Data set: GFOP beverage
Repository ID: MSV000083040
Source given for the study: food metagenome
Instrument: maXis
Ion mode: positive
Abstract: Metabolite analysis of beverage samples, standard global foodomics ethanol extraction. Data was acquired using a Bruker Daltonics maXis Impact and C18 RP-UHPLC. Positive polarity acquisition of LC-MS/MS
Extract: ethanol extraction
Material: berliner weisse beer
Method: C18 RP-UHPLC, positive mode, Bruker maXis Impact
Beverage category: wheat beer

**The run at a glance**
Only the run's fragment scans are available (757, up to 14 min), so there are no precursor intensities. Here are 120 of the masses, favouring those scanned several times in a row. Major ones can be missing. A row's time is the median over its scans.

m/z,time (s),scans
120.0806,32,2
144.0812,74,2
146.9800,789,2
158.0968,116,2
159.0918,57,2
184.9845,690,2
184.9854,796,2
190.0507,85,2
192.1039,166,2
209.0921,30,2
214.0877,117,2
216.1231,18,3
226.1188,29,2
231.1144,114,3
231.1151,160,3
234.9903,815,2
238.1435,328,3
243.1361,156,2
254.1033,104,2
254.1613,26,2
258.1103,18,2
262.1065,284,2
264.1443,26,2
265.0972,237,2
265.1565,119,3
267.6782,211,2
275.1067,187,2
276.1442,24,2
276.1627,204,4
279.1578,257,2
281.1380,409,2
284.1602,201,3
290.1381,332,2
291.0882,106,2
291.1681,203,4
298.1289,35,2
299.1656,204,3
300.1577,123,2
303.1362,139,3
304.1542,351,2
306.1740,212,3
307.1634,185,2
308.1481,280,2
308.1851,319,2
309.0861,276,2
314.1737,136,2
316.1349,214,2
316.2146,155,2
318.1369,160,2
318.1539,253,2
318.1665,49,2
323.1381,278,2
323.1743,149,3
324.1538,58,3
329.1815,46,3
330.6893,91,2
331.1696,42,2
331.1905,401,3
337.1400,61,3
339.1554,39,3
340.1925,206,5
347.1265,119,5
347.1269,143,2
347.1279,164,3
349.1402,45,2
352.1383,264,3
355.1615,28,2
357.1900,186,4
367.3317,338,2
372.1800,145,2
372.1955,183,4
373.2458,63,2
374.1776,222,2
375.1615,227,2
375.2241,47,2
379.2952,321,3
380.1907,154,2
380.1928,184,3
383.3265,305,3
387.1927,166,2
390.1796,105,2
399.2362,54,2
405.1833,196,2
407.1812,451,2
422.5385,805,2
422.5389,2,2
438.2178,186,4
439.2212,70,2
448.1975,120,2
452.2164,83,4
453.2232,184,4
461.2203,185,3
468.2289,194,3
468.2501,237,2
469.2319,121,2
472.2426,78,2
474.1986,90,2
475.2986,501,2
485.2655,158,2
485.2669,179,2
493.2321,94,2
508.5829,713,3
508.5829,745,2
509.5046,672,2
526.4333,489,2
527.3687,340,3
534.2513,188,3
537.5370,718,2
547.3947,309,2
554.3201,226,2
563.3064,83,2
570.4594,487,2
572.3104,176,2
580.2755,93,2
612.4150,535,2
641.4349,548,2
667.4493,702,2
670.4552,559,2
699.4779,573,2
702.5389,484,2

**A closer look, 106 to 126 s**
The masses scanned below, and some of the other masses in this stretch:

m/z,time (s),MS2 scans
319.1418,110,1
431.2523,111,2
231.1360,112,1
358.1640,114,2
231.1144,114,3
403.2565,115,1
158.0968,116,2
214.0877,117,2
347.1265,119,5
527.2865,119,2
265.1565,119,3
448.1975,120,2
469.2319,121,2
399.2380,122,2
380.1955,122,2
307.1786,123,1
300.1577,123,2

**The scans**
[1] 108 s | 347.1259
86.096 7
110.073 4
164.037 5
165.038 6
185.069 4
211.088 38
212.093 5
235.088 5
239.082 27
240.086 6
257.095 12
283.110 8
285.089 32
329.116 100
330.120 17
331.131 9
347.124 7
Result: C17H19N2O6+; most likely C17H18N2O6 as [M+H]+. No structure assigned.
Fragment ions:
  347.124: precursor
  329.116: C17H17N2O5+ loss of H2O
  285.089: C15H13N2O4+ loss of C2H6O2
  283.110: C16H15N2O3+ loss of CH2O2 + H2O
  239.082: C14H11N2O2+
  235.088: C15H11N2O+
  211.088: C13H11N2O+
  185.069: C11H9N2O+
  165.038: C5H9O6+
  86.096: C5H12N+

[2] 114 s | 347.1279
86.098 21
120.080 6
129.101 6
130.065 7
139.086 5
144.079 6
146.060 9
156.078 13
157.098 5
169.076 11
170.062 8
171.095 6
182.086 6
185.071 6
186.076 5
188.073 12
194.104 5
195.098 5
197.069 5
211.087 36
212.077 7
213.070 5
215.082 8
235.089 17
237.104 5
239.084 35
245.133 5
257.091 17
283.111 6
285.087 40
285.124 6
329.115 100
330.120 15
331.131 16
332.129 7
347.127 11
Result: C17H19N2O6+; most likely C17H18N2O6 as [M+H]+. No structure assigned.
Fragment ions:
  347.127: precursor
  329.115: C17H17N2O5+ loss of H2O
  285.124: C16H17N2O3+ loss of CH2O3
  285.087: C15H13N2O4+ loss of C2H6O2
  257.091: C14H13N2O3+ loss of C3H6O3
  239.084: C14H11N2O2+
  237.104: C15H13N2O+
  235.089: C15H11N2O+
  215.082: C12H11N2O2+
  211.087: C13H11N2O+
  197.069: C12H9N2O+
  186.076: C8H12NO4+
  185.071: C11H9N2O+
  169.076: C11H9N2+
  157.098: C7H13N2O2+
  146.060: C9H8NO+
  139.086: C7H11N2O+
  130.065: C9H8N+
  129.101: C6H13N2O+
  120.080: C8H10N+
  86.098: C5H12N+

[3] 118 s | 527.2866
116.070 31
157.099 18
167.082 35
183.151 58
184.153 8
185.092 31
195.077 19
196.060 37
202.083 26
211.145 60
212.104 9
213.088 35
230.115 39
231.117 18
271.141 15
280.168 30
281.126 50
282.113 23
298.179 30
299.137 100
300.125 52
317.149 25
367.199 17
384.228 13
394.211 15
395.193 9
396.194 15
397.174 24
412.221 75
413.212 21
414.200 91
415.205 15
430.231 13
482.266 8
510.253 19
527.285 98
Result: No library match. Formula: undetermined. Fragments with one fitting formula: 116.070 C5H10NO2+.

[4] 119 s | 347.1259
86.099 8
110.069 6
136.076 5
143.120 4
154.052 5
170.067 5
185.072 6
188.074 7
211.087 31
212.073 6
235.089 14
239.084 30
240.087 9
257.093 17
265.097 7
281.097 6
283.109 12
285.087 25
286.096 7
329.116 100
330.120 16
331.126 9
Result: C17H19N2O6+; most likely C17H18N2O6 as [M+H]+. No structure assigned.
Fragment ions:
  329.116: C17H17N2O5+ loss of H2O
  285.087: C15H13N2O4+ loss of C2H6O2
  283.109: C16H15N2O3+ loss of CH2O2 + H2O
  265.097: C16H13N2O2+
  257.093: C14H13N2O3+ loss of C3H6O3
  239.084: C14H11N2O2+
  235.089: C15H11N2O+
  211.087: C13H11N2O+
  185.072: C11H9N2O+
  170.067: C4H12NO6+
  136.076: C8H10NO+

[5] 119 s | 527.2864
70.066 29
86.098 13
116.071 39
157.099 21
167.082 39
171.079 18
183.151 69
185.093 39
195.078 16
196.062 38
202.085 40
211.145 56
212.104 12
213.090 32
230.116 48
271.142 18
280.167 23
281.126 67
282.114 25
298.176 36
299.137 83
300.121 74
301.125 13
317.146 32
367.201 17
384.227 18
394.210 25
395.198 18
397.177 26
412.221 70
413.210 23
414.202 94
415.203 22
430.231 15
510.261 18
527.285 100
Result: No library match. Ranked ion formulas (unconfirmed): C28H39N4O6+ 0.51. If right, neutral C28H38N4O6, [M+H]+. If C28H39N4O6+: assigned product ions: 510.261 C28H36N3O6+, 430.231 C23H32N3O5+, 414.202 C22H28N3O5+, 412.221 C23H30N3O4+, 395.198 C23H27N2O4+, 384.227 C22H30N3O3+, 317.146 C12H21N4O6+, 298.176 C14H24N3O4+, 282.114 C17H16NO3+, 211.145 C11H19N2O2+, 202.085 C12H12NO2+, 196.062 C9H10NO4+, 185.093 C8H13N2O3+, 183.151 C10H19N2O+, 167.082 C8H11N2O2+, 157.099 C7H13N2O2+, 116.071 C5H10NO2+, 86.098 C5H12N+, 70.066 C4H8N+. Losses from the precursor: NH3 to 510.261.

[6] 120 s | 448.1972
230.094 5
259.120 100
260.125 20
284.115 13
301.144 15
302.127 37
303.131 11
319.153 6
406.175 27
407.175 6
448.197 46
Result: [M+H]+ of C19H25N7O6; best candidate, uncertain: NC1=NC2NCC(CNc3ccc(C(=O)NC(CCC(=O)O)C(=O)O)cc3)NC2C(=O)N1. Class: Carboxylic acids and derivatives.
Possible structures for C19H25N7O6 [M+H]+ (probability):
  NC1=NC2NCC(CNc3ccc(C(=O)NC(CCC(=O)O)C(=O)O)cc3)NC2C(=O)N1 (0.57)
  none of these (0.43)
Fragment ions:
  448.197: precursor
  406.175: C18H24N5O6+ loss of CH2N2
  302.127: C14H16N5O3+

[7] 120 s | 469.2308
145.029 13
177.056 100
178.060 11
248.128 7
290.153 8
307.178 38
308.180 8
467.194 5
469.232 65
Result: C21H33N4O8+; most likely C21H32N4O8 as [M+H]+. No structure assigned.
Fragment ions:
  469.232: precursor
  307.178: C15H23N4O3+
  248.128: C14H18NO3+
  177.056: C10H9O3+
  145.029: C9H5O2+

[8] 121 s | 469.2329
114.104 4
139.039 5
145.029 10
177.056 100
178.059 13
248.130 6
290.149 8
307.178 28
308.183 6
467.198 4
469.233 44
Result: C21H33N4O8+; most likely C21H32N4O8 as [M+H]+. No structure assigned.
Fragment ions:
  469.233: precursor
  307.178: C15H23N4O3+
  290.149: C15H20N3O3+
  248.130: C14H18NO3+
  177.056: C10H9O3+
  145.029: C9H5O2+
  139.039: C7H7O3+

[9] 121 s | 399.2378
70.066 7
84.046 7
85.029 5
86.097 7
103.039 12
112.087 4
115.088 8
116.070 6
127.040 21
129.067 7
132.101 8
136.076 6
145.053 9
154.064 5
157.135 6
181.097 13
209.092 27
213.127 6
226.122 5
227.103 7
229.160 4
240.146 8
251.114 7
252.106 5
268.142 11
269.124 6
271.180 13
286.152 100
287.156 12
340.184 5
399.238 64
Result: C17H31N6O5+; most likely C17H30N6O5 as [M+H]+. No structure assigned.
Fragment ions:
  399.238: precursor
  340.184: C16H26N3O5+ loss of CH5N3
  269.124: C11H17N4O4+
  251.114: C11H15N4O3+
  240.146: C10H18N5O2+
  227.103: C10H15N2O4+
  209.092: C10H13N2O3+
  181.097: C9H13N2O2+
  157.135: C8H17N2O+
  136.076: C8H10NO+
  129.067: C5H9N2O2+
  127.040: C6H7O3+
  116.070: C5H10NO2+
  115.088: C5H11N2O+
  112.087: C5H10N3+
  103.039: C4H7O3+
  86.097: C5H12N+
  85.029: C4H5O2+
  84.046: C4H6NO+
  70.066: C4H8N+

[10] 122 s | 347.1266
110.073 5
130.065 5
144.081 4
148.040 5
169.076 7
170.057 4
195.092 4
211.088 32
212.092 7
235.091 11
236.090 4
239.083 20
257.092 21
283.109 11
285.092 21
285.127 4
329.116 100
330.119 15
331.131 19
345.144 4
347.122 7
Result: C17H19N2O6+; most likely C17H18N2O6 as [M+H]+. No structure assigned.
Fragment ions:
  347.122: precursor
  329.116: C17H17N2O5+ loss of H2O
  283.109: C16H15N2O3+ loss of CH2O2 + H2O
  257.092: C14H13N2O3+ loss of C3H6O3
  239.083: C14H11N2O2+
  236.090: C12H14NO4+
  211.088: C13H11N2O+
  195.092: C13H11N2+
  169.076: C11H9N2+
  148.040: C8H6NO2+
  144.081: C10H10N+
  130.065: C9H8N+

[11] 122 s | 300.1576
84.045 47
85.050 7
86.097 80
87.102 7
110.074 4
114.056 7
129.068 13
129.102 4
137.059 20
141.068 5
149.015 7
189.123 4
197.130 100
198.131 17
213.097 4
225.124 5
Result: Best ion formula, uncertain: C13H22N3O5+.
Fragment ions:
  225.124: C11H17N2O3+ loss of C2H5NO2
  197.130: C10H17N2O2+
  189.123: C8H17N2O3+
  137.059: C8H9O2+
  129.102: C6H13N2O+
  114.056: C5H8NO2+
  86.097: C5H12N+
  84.045: C4H6NO+

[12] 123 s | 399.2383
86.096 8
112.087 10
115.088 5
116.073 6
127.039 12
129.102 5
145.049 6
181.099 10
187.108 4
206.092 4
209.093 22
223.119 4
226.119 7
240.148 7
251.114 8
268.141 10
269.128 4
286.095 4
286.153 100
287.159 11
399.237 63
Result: C17H31N6O5+; most likely C17H30N6O5 as [M+H]+. No structure assigned.
Fragment ions:
  399.237: precursor
  268.141: C11H18N5O3+
  251.114: C11H15N4O3+
  240.148: C15H18N3+
  226.119: C10H16N3O3+
  223.119: C10H15N4O2+
  209.093: C10H13N2O3+
  206.092: C10H12N3O2+
  187.108: C8H15N2O3+
  181.099: C9H13N2O2+
  145.049: C6H9O4+
  129.102: C6H13N2O+
  127.039: C6H7O3+
  112.087: C5H10N3+
  86.096: C5H12N+

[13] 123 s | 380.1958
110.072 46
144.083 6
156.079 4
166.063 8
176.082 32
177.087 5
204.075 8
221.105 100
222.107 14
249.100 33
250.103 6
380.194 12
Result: Best ion formula, uncertain: C17H26N5O5+.
Fragment ions:
  380.194: precursor
  204.075: C10H10N3O2+
  176.082: C9H10N3O+
  110.072: C5H8N3+

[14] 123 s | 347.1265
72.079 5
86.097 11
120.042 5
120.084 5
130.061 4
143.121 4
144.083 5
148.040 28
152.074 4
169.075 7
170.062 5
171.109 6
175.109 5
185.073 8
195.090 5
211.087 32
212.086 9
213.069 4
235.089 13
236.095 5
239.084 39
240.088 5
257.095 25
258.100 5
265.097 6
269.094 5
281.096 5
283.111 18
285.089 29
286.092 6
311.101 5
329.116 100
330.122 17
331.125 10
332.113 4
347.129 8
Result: C17H19N2O6+; most likely C17H18N2O6 as [M+H]+. No structure assigned.
Fragment ions:
  329.116: C17H17N2O5+ loss of H2O
  311.101: C17H15N2O4+ loss of 2 H2O
  285.089: C15H13N2O4+ loss of C2H6O2
  269.094: C15H13N2O3+ loss of C2H6O3
  265.097: C16H13N2O2+
  211.087: C13H11N2O+
  195.090: C13H11N2+
  169.075: C11H9N2+
  148.040: C8H6NO2+
  86.097: C5H12N+
  72.079: C4H10N+

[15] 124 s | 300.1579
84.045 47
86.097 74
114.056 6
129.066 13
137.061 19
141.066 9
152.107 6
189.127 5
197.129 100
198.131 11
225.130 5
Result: Best ion formula, uncertain: C13H22N3O5+.
Fragment ions:
  197.129: C10H17N2O2+
  152.107: C9H14NO+
  141.066: C6H9N2O2+
  137.061: C8H9O2+
  129.066: C5H9N2O2+
  114.056: C5H8NO2+
  86.097: C5H12N+
  84.045: C4H6NO+

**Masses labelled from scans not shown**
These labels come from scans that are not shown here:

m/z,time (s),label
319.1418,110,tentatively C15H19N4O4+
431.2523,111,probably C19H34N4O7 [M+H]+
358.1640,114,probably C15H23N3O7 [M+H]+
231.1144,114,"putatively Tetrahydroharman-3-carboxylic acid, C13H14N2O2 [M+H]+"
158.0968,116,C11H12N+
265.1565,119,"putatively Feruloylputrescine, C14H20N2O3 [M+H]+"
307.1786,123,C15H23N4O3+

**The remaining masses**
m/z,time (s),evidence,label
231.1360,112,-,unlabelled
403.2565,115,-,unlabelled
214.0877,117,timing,probably [M+H-NH3]+ of the molecule that gives 231.1144 (putatively Tetrahydroharman-3-carboxylic acid)
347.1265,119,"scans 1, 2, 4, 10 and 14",probably C17H18N2O6 [M+H]+
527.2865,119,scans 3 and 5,unlabelled
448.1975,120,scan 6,"tentatively NC1=NC2NCC(CNc3ccc(C(=O)NC(CCC(=O)O)C(=O)O)cc3)NC2C(=O)N1, C19H25N7O6 [M+H]+"
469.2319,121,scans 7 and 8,probably C21H32N4O8 [M+H]+
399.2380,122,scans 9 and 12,probably C17H30N6O5 [M+H]+
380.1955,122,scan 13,tentatively C17H26N5O5+
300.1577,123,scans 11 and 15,tentatively C13H22N3O5+

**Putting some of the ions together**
- At 114 s, 2 masses probably come from one molecule, putatively Tetrahydroharman-3-carboxylic acid (C13H14N2O2): 231.1144 [M+H]+ and 214.0877 [M+H-NH3]+.